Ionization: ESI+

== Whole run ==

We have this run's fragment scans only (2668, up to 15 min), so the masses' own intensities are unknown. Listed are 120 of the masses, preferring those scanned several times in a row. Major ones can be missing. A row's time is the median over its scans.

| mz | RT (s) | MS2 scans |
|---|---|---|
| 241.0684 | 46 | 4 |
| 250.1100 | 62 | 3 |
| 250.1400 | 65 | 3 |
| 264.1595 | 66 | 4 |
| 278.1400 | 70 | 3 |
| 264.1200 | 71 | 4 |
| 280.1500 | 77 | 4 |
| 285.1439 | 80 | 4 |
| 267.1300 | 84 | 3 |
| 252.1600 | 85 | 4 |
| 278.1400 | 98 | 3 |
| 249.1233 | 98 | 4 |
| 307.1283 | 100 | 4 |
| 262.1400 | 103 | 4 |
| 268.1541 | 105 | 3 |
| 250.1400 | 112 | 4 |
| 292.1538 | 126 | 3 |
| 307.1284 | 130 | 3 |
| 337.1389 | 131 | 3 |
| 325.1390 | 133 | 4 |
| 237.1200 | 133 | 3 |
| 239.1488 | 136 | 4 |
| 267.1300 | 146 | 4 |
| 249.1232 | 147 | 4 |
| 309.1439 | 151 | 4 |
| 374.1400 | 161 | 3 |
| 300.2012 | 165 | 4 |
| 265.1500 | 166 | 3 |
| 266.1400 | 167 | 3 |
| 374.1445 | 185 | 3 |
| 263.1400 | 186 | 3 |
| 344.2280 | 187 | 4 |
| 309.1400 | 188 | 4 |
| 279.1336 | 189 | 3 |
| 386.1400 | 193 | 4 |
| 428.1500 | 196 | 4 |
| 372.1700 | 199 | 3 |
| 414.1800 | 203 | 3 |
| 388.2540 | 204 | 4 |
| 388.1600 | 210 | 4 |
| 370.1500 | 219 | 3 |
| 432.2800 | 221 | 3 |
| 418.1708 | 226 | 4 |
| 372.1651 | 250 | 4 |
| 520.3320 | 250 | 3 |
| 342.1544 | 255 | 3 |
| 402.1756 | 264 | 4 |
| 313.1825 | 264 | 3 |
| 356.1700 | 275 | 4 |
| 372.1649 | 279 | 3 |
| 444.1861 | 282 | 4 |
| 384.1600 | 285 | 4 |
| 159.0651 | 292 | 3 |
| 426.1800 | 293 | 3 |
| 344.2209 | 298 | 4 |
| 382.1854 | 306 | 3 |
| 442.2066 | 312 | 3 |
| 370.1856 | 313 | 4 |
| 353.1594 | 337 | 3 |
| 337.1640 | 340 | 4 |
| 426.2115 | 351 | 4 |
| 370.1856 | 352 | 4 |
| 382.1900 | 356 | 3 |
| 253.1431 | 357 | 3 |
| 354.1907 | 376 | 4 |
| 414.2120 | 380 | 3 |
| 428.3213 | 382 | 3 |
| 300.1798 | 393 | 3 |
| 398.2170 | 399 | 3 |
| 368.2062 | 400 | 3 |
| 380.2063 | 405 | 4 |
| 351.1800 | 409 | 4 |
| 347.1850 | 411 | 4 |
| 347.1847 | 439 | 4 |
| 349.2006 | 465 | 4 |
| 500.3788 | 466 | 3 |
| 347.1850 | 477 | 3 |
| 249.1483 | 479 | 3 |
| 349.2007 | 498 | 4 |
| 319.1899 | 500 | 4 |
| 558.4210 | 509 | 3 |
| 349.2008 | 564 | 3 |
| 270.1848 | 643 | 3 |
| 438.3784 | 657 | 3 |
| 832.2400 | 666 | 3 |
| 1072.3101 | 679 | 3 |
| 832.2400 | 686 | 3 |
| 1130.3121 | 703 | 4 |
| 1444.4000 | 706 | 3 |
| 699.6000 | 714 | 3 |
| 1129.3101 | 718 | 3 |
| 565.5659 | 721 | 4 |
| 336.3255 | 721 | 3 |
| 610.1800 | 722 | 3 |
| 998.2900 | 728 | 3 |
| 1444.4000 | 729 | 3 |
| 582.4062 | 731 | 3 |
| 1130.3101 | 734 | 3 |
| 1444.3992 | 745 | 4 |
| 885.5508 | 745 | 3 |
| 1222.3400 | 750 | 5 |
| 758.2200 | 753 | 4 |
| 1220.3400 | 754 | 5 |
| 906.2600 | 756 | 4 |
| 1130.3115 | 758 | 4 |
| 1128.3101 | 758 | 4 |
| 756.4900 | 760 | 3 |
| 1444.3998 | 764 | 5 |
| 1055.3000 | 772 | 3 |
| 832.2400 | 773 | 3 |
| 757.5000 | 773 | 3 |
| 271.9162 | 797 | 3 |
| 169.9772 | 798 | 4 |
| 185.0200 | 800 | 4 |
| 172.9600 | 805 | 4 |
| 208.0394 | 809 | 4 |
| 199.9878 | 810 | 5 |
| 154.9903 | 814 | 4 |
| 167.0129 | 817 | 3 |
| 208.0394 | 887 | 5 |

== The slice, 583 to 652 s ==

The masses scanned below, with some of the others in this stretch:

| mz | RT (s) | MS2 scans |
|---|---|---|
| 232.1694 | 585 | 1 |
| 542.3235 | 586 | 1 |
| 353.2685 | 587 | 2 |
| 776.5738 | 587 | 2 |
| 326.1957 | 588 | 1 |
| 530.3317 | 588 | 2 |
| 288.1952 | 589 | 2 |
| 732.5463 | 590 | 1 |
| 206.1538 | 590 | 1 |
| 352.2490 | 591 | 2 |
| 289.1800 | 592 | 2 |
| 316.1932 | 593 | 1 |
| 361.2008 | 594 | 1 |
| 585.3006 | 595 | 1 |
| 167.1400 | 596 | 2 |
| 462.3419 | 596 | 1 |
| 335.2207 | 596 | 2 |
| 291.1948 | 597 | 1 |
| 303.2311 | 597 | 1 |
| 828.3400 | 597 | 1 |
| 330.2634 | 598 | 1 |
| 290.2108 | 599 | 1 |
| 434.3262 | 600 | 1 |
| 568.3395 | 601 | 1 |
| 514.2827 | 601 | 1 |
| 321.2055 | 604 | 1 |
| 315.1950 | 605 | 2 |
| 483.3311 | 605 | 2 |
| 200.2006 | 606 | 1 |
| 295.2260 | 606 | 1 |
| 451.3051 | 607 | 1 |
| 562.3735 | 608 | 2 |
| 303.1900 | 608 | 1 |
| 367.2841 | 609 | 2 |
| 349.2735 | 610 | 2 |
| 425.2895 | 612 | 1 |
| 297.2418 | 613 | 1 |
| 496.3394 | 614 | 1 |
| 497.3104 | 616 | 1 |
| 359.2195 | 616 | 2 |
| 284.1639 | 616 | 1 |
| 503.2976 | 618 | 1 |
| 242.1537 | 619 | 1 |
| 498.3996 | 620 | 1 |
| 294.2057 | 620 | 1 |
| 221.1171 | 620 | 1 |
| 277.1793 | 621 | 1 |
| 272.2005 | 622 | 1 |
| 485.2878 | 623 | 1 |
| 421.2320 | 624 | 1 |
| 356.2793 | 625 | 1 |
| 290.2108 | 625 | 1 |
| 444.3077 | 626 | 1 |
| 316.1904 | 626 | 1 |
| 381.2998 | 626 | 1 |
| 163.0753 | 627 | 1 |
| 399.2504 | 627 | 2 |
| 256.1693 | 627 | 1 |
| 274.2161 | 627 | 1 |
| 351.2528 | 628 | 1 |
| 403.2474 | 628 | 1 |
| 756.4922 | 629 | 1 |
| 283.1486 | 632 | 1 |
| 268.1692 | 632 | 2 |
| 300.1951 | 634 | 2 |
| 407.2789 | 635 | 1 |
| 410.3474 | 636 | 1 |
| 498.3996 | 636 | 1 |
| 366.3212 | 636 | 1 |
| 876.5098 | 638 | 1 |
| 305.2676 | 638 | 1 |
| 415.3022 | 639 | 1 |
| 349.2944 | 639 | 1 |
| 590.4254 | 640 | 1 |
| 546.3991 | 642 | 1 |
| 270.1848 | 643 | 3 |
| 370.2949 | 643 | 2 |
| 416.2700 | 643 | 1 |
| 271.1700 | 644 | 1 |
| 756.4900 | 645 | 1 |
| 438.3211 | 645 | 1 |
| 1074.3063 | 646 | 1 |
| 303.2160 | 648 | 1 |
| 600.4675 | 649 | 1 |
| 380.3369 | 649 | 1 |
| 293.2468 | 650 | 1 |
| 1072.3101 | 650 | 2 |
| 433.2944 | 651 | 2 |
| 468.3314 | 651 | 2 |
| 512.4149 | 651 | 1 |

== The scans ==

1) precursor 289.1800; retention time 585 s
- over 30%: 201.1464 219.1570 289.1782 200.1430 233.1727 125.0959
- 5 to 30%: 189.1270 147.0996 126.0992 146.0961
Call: Ion formula C18H25O3+; adduct and structure open. This scan alone may not settle the call. Some main peaks are unassigned, so the spectrum may be mixed.

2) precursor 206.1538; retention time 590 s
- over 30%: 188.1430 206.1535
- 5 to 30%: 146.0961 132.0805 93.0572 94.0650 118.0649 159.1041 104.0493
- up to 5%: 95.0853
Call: Likely formula C13H19NO ([M+H]+, ion C13H20NO+). (p = 0.97).
Fragment ions:
  93.0572 C6H7N+•
  94.0650 C6H8N+ (C7H12O lost)
  95.0853 C7H11+ (C6H9NO lost)
  104.0493 C7H6N+ (C6H14O lost)
  118.0649 C8H8N+ (C5H12O lost)
  132.0805 C9H10N+ (C4H10O lost)
  146.0961 C10H12N+ (C3H8O lost)
  188.1430 C13H18N+ (H2O lost)
  206.1535 C13H20NO+ precursor

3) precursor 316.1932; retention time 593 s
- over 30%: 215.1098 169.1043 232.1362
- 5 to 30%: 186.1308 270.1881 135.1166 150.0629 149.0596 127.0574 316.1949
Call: Likely formula C16H29NO3S ([M+H]+, ion C16H30NO3S+). (p = 0.94).
Fragment ions:
  127.0574 C7H11S+ (C9H19NO3 lost)
  135.1166 C10H15+ (C6H15NO3S lost)
  149.0596 C9H9O2+
  169.1043 C10H17S+ (C6H13NO3 lost)
  186.1308 C10H20NS+ (C6H10O3 lost)
  215.1098 C11H19O2S+ (C5H11NO lost)
  232.1362 C11H22NO2S+ (C5H8O lost)
  270.1881 C15H28NOS+ (CH2O2 lost)
  316.1949 C16H30NO3S+ precursor

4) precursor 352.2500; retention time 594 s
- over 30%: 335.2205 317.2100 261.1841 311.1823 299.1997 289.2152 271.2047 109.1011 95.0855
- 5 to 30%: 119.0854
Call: Best ion formula, uncertain: C17H38NO4S+. This scan alone may not settle the call.

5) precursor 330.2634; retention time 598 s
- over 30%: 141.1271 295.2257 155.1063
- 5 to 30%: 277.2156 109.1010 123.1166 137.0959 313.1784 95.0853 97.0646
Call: Ion formula C18H36NO4+; adduct and structure open. (p = 1.00).
Fragment ions:
  95.0853 C7H11+
  97.0646 C6H9O+
  109.1010 C8H13+
  123.1166 C9H15+
  137.0959 C9H13O+
  141.1271 C9H17O+ (C9H19NO3 lost)
  155.1063 C9H15O2+ (C9H21NO2 lost)
  277.2156 C18H29O2+ (2 H2O + NH3 lost)
  295.2257 C18H31O3+ (H2O + NH3 lost)

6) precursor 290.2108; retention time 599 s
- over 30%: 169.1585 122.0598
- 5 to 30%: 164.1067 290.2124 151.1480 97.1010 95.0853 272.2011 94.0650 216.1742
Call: Ion formula C18H28NO2+; adduct and structure open. (p = 0.94). Likely class: Benzene and substituted derivatives.
Fragment ions:
  94.0650 C6H8N+ (C12H20O2 lost)
  95.0853 C7H11+ (C11H17NO2 lost)
  97.1010 C7H13+ (C11H15NO2 lost)
  122.0598 C7H8NO+ (C11H20O lost)
  151.1480 C11H19+ (C7H9NO2 lost)
  164.1067 C10H14NO+ (C8H14O lost)
  169.1585 C11H21O+ (C7H7NO lost)
  216.1742 C15H22N+ (C3H6O2 lost)
  272.2011 C18H26NO+ (H2O lost)
  290.2124 C18H28NO2+ precursor

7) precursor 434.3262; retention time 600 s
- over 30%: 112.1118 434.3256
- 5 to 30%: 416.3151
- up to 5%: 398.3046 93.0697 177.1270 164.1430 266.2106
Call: Ion formula C26H44NO4+; adduct and structure open. (p = 1.00). Likely class: Steroids and steroid derivatives.
Fragment ions:
  112.1118 C7H14N+
  416.3151 C26H42NO3+ (H2O lost)
  434.3256 C26H44NO4+ precursor

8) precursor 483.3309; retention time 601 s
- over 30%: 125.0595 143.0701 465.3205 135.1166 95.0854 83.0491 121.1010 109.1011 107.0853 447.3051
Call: Ion formula C27H47O7+; adduct and structure open. (p = 0.99).
Fragment ions:
  83.0491 C5H7O+
  95.0854 C7H11+
  107.0853 C8H11+
  109.1011 C8H13+
  121.1010 C9H13+
  125.0595 C7H9O2+
  135.1166 C10H15+
  143.0701 C7H11O3+
  465.3205 C27H45O6+ (H2O lost)

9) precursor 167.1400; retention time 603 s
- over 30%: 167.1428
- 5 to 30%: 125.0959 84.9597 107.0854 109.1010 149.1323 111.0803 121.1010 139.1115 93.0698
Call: Best ion formula, uncertain: C11H19O+. (p = 0.90).
Fragment ions:
  93.0698 C7H9+ (C4H10O lost)
  107.0854 C8H11+ (C3H8O lost)
  109.1010 C8H13+ (C3H6O lost)
  111.0803 C7H11O+ (C4H8 lost)
  121.1010 C9H13+ (C2H6O lost)
  125.0959 C8H13O+ (C3H6 lost)
  139.1115 C9H15O+ (C2H4 lost)
  149.1323 C11H17+ (H2O lost)
  167.1428 C11H19O+ precursor

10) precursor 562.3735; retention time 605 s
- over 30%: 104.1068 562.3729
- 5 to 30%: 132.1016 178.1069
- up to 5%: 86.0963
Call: [M+H]+ of C32H51NO7; a weak lead is LDGCC 22:6, CCC=CCC=CCC=CCC=CCC=CCC=CCCC(=O)OCC(O)COC(OCC[N+](C)(C)C)C(=O)[O-] or something close to it. (p = 0.66).
Fragment ions:
  86.0963 C5H12N+
  104.1068 C5H14NO+
  132.1016 C6H14NO2+
  178.1069 C7H16NO4+
  562.3729 C32H52NO7+ precursor

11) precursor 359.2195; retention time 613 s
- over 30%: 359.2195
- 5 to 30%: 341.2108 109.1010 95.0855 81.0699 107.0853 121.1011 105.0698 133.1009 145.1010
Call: Best ion formula, uncertain: C20H32NaO4+. This scan alone may not settle the call. (p = 0.82).
Fragment ions:
  81.0699 C6H9+
  95.0855 C7H11+
  105.0698 C8H9+
  107.0853 C8H11+
  109.1010 C8H13+
  121.1011 C9H13+
  133.1009 C10H13+
  359.2195 C20H32NaO4+ precursor

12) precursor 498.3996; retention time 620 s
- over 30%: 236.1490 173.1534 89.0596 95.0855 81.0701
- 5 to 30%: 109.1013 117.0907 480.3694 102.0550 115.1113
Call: Ion formula C25H56NO8+; adduct and structure open. This scan alone may not settle the call. (p = 0.92).
Fragment ions:
  81.0701 C6H9+
  89.0596 C4H9O2+
  95.0855 C7H11+
  109.1013 C8H13+
  115.1113 C7H15O+
  117.0907 C6H13O2+
  173.1534 C10H21O2+
  236.1490 C10H22NO5+

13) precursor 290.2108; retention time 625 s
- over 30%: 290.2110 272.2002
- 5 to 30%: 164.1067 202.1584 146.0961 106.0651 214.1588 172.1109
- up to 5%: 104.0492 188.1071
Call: Likely formula C18H27NO2 ([M+H]+, ion C18H28NO2+). (p = 0.97).
Fragment ions:
  104.0492 C7H6N+ (C11H22O2 lost)
  106.0651 C7H8N+ (C11H20O2 lost)
  146.0961 C10H12N+ (C8H16O2 lost)
  164.1067 C10H14NO+ (C8H14O lost)
  172.1109 C12H14N+ (C6H14O2 lost)
  188.1071 C12H14NO+ (C6H14O lost)
  202.1584 C14H20N+ (C4H8O2 lost)
  214.1588 C15H20N+ (C3H8O2 lost)
  272.2002 C18H26NO+ (H2O lost)
  290.2110 C18H28NO2+ precursor

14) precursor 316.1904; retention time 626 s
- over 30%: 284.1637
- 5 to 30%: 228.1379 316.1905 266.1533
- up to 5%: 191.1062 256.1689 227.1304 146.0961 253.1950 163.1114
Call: Likely formula C19H25NO3 ([M+H]+, ion C19H26NO3+). (p = 0.92).
Fragment ions:
  191.1062 C12H15O2+ (C7H11NO lost)
  228.1379 C15H18NO+ (C4H8O2 lost)
  256.1689 C17H22NO+ (C2H4O2 lost)
  266.1533 C18H20NO+
  284.1637 C18H22NO2+ (CH4O lost)
  316.1905 C19H26NO3+ precursor

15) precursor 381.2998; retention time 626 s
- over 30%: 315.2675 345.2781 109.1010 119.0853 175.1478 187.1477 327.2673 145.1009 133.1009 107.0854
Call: Ion formula C23H41O4+; adduct and structure open. (p = 0.92).
Fragment ions:
  107.0854 C8H11+
  109.1010 C8H13+
  119.0853 C9H11+
  133.1009 C10H13+
  175.1478 C13H19+
  187.1477 C14H19+
  315.2675 C22H35O+
  327.2673 C23H35O+ (3 H2O lost)
  345.2781 C23H37O2+ (2 H2O lost)

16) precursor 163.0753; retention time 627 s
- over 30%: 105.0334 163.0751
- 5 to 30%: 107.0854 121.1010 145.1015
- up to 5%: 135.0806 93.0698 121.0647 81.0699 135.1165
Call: Ion formula C10H11O2+; adduct and structure open. (p = 1.00).
Fragment ions:
  93.0698 C7H9+ (C3H2O2 lost)
  105.0334 C7H5O+ (C3H6O lost)
  107.0854 C8H11+ (C2O2 lost)
  135.0806 C9H11O+ (CO lost)
  163.0751 C10H11O2+ precursor

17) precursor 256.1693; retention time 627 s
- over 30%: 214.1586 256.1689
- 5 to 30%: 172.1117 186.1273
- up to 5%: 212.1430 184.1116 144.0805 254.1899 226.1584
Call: Ion formula C17H22NO+; adduct and structure open. (p = 0.99).
Fragment ions:
  172.1117 C12H14N+ (C5H8O lost)
  186.1273 C13H16N+ (C4H6O lost)
  212.1430 C15H18N+ (C2H4O lost)
  214.1586 C15H20N+ (C2H2O lost)
  256.1689 C17H22NO+ precursor

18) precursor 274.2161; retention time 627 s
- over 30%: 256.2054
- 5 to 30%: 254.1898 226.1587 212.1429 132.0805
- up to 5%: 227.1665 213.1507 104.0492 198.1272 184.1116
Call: Best ion formula, uncertain: C18H28NO+. (p = 0.66).
Fragment ions:
  132.0805 C9H10N+ (C9H18O lost)
  212.1429 C15H18N+
  226.1587 C16H20N+
  256.2054 C18H26N+ (H2O lost)

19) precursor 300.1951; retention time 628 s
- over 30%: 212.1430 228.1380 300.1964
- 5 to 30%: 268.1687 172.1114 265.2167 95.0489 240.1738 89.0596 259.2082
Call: Likely formula C19H25NO2 ([M+H]+, ion C19H26NO2+). (p = 0.77). Likely class: Indoles and derivatives.
Fragment ions:
  95.0489 C6H7O+
  172.1114 C12H14N+ (C7H12O2 lost)
  212.1430 C15H18N+ (C4H8O2 lost)
  228.1380 C15H18NO+ (C4H8O lost)
  240.1738 C17H22N+ (C2H4O2 lost)
  268.1687 C18H22NO+ (CH4O lost)
  300.1964 C19H26NO2+ precursor

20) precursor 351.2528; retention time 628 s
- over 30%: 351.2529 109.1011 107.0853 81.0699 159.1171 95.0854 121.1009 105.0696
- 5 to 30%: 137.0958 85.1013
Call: Likely formula C21H34O4 ([M+H]+, ion C21H35O4+). (p = 0.85).
Fragment ions:
  81.0699 C6H9+
  85.1013 C6H13+
  95.0854 C7H11+
  105.0696 C8H9+
  107.0853 C8H11+
  109.1011 C8H13+
  121.1009 C9H13+
  137.0958 C9H13O+
  159.1171 C12H15+ (C9H20O4 lost)
  351.2529 C21H35O4+ precursor
Candidates for C21H34O4 [M+H]+, with the chance of each:
  Tetrahydrocorticosterone, CC12CC(O)C3C(CCC4CC(O)CCC43C)C1CCC2C(=O)CO 16%
  Pregnanetriolone, CC(O)C1(O)CCC2C3CCC4CC(O)CCC4(C)C3C(=O)CC21C 7%
  brassicicene B, COCC1(O)CCC2C1=CC1(C)C(=C(C(C)C)CC1O)CC(O)C2C 5%
  not listed 72%

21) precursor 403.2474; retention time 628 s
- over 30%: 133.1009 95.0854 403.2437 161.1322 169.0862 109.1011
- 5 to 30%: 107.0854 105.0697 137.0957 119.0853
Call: Formula C24H34O5, ion [M+H]+. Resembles Gamabufotalin (C1CC2(C)C(CCC3C2C(O)CC2(C)C(c4ccc(=O)oc4)CCC32O)CC1O) but not peak for peak; possibly an isomer.
Fragment ions:
  95.0854 C7H11+
  105.0697 C8H9+
  107.0854 C8H11+
  109.1011 C8H13+
  119.0853 C9H11+
  133.1009 C10H13+
  161.1322 C12H17+
  403.2437 C24H35O5+ precursor

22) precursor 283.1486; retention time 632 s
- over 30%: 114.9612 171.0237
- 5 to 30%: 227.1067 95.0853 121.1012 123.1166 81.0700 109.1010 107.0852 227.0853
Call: Likely formula C12H27O3PS ([M+H]+, ion C12H28O3PS+). (p = 0.90).
Fragment ions:
  81.0700 C6H9+
  95.0853 C7H11+
  107.0852 C8H11+
  109.1010 C8H13+
  114.9612 H4O3PS+ (C12H24 lost)
  121.1012 C9H13+
  123.1166 C9H15+
  171.0237 C4H12O3PS+ (C8H16 lost)
  227.0853 C8H20O3PS+ (C4H8 lost)

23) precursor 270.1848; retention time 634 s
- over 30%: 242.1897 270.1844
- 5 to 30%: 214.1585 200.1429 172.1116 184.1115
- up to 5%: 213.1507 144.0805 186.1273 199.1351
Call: Likely formula C18H23NO ([M+H]+, ion C18H24NO+). (p = 0.81).
Fragment ions:
  172.1116 C12H14N+ (C6H10O lost)
  184.1115 C13H14N+ (C5H10O lost)
  200.1429 C14H18N+ (C4H6O lost)
  214.1585 C15H20N+ (C3H4O lost)
  242.1897 C17H24N+ (CO lost)
  270.1844 C18H24NO+ precursor

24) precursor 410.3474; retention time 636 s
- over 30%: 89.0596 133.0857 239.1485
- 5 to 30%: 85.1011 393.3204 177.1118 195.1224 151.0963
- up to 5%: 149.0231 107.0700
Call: [M+NH4]+ of C21H44O6; a weak lead is 2-[2-[2-[2-(2-undecoxyethoxy)ethoxy]ethoxy]ethoxy]ethanol, CCCCCCCCCCCOCCOCCOCCOCCOCCO or something close to it. (p = 0.66).
Fragment ions:
  85.1011 C6H13+
  151.0963 C6H15O4+
  195.1224 C8H19O5+
  239.1485 C10H23O6+ (C11H25N lost)
  393.3204 C21H45O6+ (NH3 lost)

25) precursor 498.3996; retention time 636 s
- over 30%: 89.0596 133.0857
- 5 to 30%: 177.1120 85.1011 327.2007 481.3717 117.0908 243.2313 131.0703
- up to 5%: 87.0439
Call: [M+NH4]+ of C25H52O8; a weak lead is CCCCCCCCCCCOCCOCCOCCOCCOCCOCCOCCO or something close to it. (p = 0.54).
Fragment ions:
  85.1011 C6H13+
  87.0439 C4H7O2+
  89.0596 C4H9O2+
  117.0908 C6H13O2+
  131.0703 C6H11O3+
  133.0857 C6H13O3+
  177.1120 C8H17O4+
  243.2313 C15H31O2+
  327.2007 C14H31O8+ (C11H25N lost)
  481.3717 C25H53O8+ (NH3 lost)

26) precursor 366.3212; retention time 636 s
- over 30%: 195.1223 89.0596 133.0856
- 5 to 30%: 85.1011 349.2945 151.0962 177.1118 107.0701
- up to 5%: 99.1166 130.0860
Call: Likely formula C19H40O5 ([M+NH4]+, ion C19H44NO5+). (p = 0.99). Likely class: Organooxygen compounds.
Fragment ions:
  85.1011 C6H13+
  107.0701 C4H11O3+
  151.0962 C6H15O4+
  195.1223 C8H19O5+ (C11H25N lost)
  349.2945 C19H41O5+ (NH3 lost)
Candidates for C19H40O5 [M+NH4]+, with the chance of each:
  2-[2-[2-(2-undecoxyethoxy)ethoxy]ethoxy]ethanol, CCCCCCCCCCCOCCOCCOCCOCCO 49%
  not listed 51%

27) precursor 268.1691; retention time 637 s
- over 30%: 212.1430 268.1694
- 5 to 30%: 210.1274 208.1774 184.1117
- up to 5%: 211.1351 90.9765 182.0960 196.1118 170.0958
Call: Ion formula C18H22NO+; adduct and structure open. (p = 1.00).
Fragment ions:
  184.1117 C13H14N+ (C5H8O lost)
  210.1274 C15H16N+ (C3H6O lost)
  212.1430 C15H18N+ (C3H4O lost)
  268.1694 C18H22NO+ precursor

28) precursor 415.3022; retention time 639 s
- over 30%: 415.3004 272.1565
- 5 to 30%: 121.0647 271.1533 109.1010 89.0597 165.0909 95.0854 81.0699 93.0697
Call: Comes out with scan 24, and together they fit one molecule, C21H44O6, as [M+NH4]+ there and [M+Na]+ here. The ion is then C21H44NaO6+.
Fragment ions:
  81.0699 C6H9+
  93.0697 C7H9+
  95.0854 C7H11+
  109.1010 C8H13+
  121.0647 C8H9O+
  165.0909 C10H13O2+
  415.3004 C21H44NaO6+ precursor

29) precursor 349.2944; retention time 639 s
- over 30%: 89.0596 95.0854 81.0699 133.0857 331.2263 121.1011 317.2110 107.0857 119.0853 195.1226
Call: Elutes with scan 26, and together they fit one molecule, C19H40O5, as [M+NH4]+ there and [M+H]+ here. So this ion is probably C19H41O5+.
Fragment ions:
  81.0699 C6H9+
  95.0854 C7H11+
  107.0857 C8H11+
  119.0853 C9H11+
  121.1011 C9H13+
  195.1226 C8H19O5+ (C11H22 lost)
Candidates for C19H40O5 [M+H]+, with the chance of each:
  2-[2-[2-(2-undecoxyethoxy)ethoxy]ethoxy]ethanol, CCCCCCCCCCCOCCOCCOCCOCCO 11%
  not listed 89%

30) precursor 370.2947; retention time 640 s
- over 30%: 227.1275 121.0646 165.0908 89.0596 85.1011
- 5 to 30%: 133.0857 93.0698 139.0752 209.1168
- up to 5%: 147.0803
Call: Likely formula C21H36O4 ([M+NH4]+, ion C21H40NO4+). (p = 0.99). Likely class: Phenol ethers.
Fragment ions:
  85.1011 C6H13+
  93.0698 C7H9+
  121.0646 C8H9O+
  139.0752 C8H11O2+
  147.0803 C10H11O+
  165.0908 C10H13O2+
  227.1275 C12H19O4+ (C9H21N lost)
Candidates for C21H36O4 [M+NH4]+, with the chance of each:
  CCCCCCC(C)(C)c1ccc(OCCOCCOCCO)cc1 29%
  not listed 71%

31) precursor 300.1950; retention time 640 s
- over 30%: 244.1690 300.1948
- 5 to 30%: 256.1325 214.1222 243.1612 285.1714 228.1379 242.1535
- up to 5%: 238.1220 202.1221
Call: Likely formula C19H25NO2 ([M+H]+, ion C19H26NO2+). (p = 0.82).
Fragment ions:
  214.1222 C14H16NO+ (C5H10O lost)
  228.1379 C15H18NO+ (C4H8O lost)
  242.1535 C16H20NO+ (C3H6O lost)
  243.1612 C16H21NO+•
  244.1690 C16H22NO+ (C3H4O lost)
  256.1325 C16H18NO2+ (C3H8 lost)
  285.1714 C18H23NO2+•
  300.1948 C19H26NO2+ precursor

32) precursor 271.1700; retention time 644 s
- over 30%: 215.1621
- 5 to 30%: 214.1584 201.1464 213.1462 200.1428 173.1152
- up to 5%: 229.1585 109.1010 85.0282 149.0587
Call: Ion formula C18H23O2+; adduct and structure open. Possibly formed in the source. Some main peaks are unassigned, so the spectrum may be mixed.

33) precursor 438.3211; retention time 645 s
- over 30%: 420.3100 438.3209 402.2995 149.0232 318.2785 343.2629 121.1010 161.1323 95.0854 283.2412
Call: Ion formula C25H44NO5+; adduct and structure open. (p = 0.99).
Fragment ions:
  95.0854 C7H11+
  121.1010 C9H13+
  149.0232 C8H5O3+
  161.1323 C12H17+
  318.2785 C21H36NO+ (C4H8O4 lost)
  343.2629 C23H35O2+
  402.2995 C25H40NO3+ (2 H2O lost)
  420.3100 C25H42NO4+ (H2O lost)
  438.3209 C25H44NO5+ precursor

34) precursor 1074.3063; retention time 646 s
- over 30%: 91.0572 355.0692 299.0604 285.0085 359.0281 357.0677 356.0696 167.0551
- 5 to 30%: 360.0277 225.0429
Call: Likely siloxane background ion. (p = 0.95)

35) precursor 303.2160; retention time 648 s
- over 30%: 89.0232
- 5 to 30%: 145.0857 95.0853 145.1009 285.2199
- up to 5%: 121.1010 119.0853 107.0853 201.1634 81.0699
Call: Likely formula C16H30O5 ([M+H]+, ion C16H31O5+). (p = 0.94).
Fragment ions:
  81.0699 C6H9+
  89.0232 C3H5O3+
  95.0853 C7H11+
  107.0853 C8H11+
  119.0853 C9H11+
  121.1010 C9H13+
  201.1634 C15H21+

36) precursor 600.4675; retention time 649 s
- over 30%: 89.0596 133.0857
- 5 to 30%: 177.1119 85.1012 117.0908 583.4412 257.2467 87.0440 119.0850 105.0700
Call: Formula C30H62O10, ion [M+NH4]+. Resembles Polidocanol (CCCCCCCCCCCCOCCOCCOCCOCCOCCOCCOCCOCCOCCO) but not peak for peak; possibly an isomer. Chain isomers are possible.
Fragment ions:
  85.1012 C6H13+
  87.0440 C4H7O2+
  89.0596 C4H9O2+
  117.0908 C6H13O2+
  133.0857 C6H13O3+
  177.1119 C8H17O4+
  257.2467 C16H33O2+
  583.4412 C30H63O10+ (NH3 lost)

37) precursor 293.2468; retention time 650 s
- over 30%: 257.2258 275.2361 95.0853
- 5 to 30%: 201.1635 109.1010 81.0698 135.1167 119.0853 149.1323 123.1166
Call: Likely formula C19H32O2 ([M+H]+, ion C19H33O2+). (p = 0.86).
Fragment ions:
  81.0698 C6H9+
  95.0853 C7H11+ (C12H22O2 lost)
  109.1010 C8H13+ (C11H20O2 lost)
  119.0853 C9H11+ (C10H22O2 lost)
  123.1166 C9H15+ (C10H18O2 lost)
  135.1167 C10H15+ (C9H18O2 lost)
  149.1323 C11H17+ (C8H16O2 lost)
  257.2258 C19H29+ (2 H2O lost)
  275.2361 C19H31O+ (H2O lost)

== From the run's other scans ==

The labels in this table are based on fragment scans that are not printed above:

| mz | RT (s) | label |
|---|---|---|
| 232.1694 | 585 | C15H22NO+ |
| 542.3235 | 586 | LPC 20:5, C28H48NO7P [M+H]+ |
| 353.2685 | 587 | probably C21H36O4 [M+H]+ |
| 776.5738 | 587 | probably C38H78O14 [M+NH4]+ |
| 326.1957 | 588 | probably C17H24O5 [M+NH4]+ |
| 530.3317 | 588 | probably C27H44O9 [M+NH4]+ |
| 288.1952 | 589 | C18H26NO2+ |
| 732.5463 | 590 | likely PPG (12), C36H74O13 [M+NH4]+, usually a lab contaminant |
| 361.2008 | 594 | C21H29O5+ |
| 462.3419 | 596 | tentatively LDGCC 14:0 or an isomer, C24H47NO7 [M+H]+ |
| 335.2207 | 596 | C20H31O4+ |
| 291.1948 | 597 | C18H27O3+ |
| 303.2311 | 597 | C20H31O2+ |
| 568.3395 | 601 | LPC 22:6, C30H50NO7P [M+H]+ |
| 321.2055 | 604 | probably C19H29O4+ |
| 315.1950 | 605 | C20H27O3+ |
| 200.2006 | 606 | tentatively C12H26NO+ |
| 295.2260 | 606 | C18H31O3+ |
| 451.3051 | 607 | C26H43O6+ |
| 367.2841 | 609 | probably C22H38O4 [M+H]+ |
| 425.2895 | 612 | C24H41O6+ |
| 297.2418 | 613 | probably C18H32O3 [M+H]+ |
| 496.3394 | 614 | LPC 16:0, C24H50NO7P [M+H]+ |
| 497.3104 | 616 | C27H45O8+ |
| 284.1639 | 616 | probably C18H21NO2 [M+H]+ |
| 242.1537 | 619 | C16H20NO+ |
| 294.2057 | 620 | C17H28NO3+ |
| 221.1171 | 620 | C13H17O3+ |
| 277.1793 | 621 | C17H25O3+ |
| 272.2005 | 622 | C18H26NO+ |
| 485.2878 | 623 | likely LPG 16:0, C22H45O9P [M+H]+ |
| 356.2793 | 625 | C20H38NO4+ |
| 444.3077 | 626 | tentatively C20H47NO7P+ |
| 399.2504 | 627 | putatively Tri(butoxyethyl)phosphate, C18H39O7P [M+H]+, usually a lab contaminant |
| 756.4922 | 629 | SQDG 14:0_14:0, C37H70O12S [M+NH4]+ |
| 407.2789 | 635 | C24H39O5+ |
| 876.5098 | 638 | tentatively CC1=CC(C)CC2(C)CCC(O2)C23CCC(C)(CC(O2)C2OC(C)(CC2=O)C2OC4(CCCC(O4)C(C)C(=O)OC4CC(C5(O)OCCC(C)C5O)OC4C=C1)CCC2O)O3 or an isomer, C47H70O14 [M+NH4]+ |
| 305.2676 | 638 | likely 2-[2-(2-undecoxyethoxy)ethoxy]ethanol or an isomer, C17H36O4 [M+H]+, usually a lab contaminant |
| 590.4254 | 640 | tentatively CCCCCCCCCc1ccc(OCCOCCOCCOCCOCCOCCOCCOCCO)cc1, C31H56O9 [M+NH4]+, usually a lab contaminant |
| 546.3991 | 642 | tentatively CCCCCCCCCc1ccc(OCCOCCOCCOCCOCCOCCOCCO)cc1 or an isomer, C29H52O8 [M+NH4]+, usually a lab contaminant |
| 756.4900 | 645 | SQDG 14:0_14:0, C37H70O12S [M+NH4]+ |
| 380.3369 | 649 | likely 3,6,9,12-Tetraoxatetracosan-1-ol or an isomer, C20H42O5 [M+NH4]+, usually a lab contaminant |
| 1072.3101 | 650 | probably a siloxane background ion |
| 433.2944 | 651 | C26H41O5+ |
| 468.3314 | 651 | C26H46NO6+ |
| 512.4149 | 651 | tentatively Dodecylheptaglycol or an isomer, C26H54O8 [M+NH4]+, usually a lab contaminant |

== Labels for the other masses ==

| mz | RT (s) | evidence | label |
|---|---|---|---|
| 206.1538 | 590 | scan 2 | probably C13H19NO [M+H]+ |
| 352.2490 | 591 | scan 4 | tentatively C17H38NO4S+ |
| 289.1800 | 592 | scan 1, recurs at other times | probably C18H25O3+ (the spectrum may be mixed) (perhaps background, or a peak's tail) |
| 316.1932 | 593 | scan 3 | probably C16H29NO3S [M+H]+ |
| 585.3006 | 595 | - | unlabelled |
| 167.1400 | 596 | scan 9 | tentatively C11H19O+ |
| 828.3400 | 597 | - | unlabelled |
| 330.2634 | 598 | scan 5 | C18H36NO4+ |
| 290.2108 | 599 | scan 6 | C18H28NO2+ |
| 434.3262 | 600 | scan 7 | C26H44NO4+ |
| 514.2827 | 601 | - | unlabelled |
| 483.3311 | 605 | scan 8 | C27H47O7+ |
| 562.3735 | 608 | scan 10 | tentatively LDGCC 22:6 or an isomer, C32H51NO7 [M+H]+ |
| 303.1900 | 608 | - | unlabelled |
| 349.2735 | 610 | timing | probably [M+H-H2O]+ of the molecule that gives 367.2841 (C22H38O4) |
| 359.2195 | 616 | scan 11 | tentatively C20H32NaO4+ |
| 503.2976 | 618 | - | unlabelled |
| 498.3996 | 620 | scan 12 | probably C25H56NO8+, in a PEG-type series, so probably a contaminant |
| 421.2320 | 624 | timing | probably [M+Na]+ of the molecule that gives 399.2504 (putatively Tri(butoxyethyl)phosphate), usually a lab contaminant |
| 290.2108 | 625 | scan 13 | probably C18H27NO2 [M+H]+ |
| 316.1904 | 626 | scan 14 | probably C19H25NO3 [M+H]+ |
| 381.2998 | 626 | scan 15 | C23H41O4+ |
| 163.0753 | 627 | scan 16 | C10H11O2+ |
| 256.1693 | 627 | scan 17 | C17H22NO+ |
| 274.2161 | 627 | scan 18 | tentatively C18H28NO+ |
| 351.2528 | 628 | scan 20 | probably C21H34O4 [M+H]+ |
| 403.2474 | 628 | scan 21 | tentatively Gamabufotalin or an isomer, C24H34O5 [M+H]+ |
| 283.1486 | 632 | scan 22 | probably C12H27O3PS [M+H]+ |
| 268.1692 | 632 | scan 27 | C18H22NO+ |
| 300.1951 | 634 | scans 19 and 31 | probably C19H25NO2 [M+H]+ |
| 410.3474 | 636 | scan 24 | tentatively 2-[2-[2-[2-(2-undecoxyethoxy)ethoxy]ethoxy]ethoxy]ethanol or an isomer, C21H44O6 [M+NH4]+, usually a lab contaminant |
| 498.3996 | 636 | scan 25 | tentatively CCCCCCCCCCCOCCOCCOCCOCCOCCOCCOCCO or an isomer, C25H52O8 [M+NH4]+, usually a lab contaminant |
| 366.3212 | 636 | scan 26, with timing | probably [M+NH4]+ of the molecule that gives 349.2944 (C19H40O5) |
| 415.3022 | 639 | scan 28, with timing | probably [M+Na]+ of the molecule that gives 410.3474 (C21H44O6), usually a lab contaminant |
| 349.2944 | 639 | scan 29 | probably C19H40O5 [M+H]+ |
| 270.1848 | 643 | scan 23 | probably C18H23NO [M+H]+ |
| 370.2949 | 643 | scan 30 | probably C21H36O4 [M+NH4]+, in a PEG-type series, so probably a contaminant |
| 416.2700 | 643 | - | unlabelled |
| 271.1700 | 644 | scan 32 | probably C18H23O2+ (the spectrum may be mixed) |
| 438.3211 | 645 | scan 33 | C25H44NO5+ |
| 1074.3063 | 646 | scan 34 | probably a siloxane background ion |
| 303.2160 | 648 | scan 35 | probably C16H30O5 [M+H]+ |
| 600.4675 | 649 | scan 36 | tentatively Polidocanol or an isomer, C30H62O10 [M+NH4]+, usually a lab contaminant |
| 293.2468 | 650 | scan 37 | probably C19H32O2 [M+H]+ |

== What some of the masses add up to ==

- At 609 s, 2 masses probably come from one molecule, C22H38O4: 367.2841 [M+H]+ and 349.2735 [M+H-H2O]+.
- At 627 s, 2 masses probably come from one molecule, putatively Tri(butoxyethyl)phosphate (C18H39O7P), usually a lab contaminant: 399.2504 [M+H]+ and 421.2320 [M+Na]+.
- At 636 s, 2 masses probably come from one molecule, tentatively 2-[2-[2-[2-(2-undecoxyethoxy)ethoxy]ethoxy]ethoxy]ethanol or an isomer (C21H44O6), usually a lab contaminant: 410.3474 [M+NH4]+ and 415.3022 [M+Na]+.
- At 639 s, 2 masses probably come from one molecule, C19H40O5: 349.2944 [M+H]+ and 366.3212 [M+NH4]+.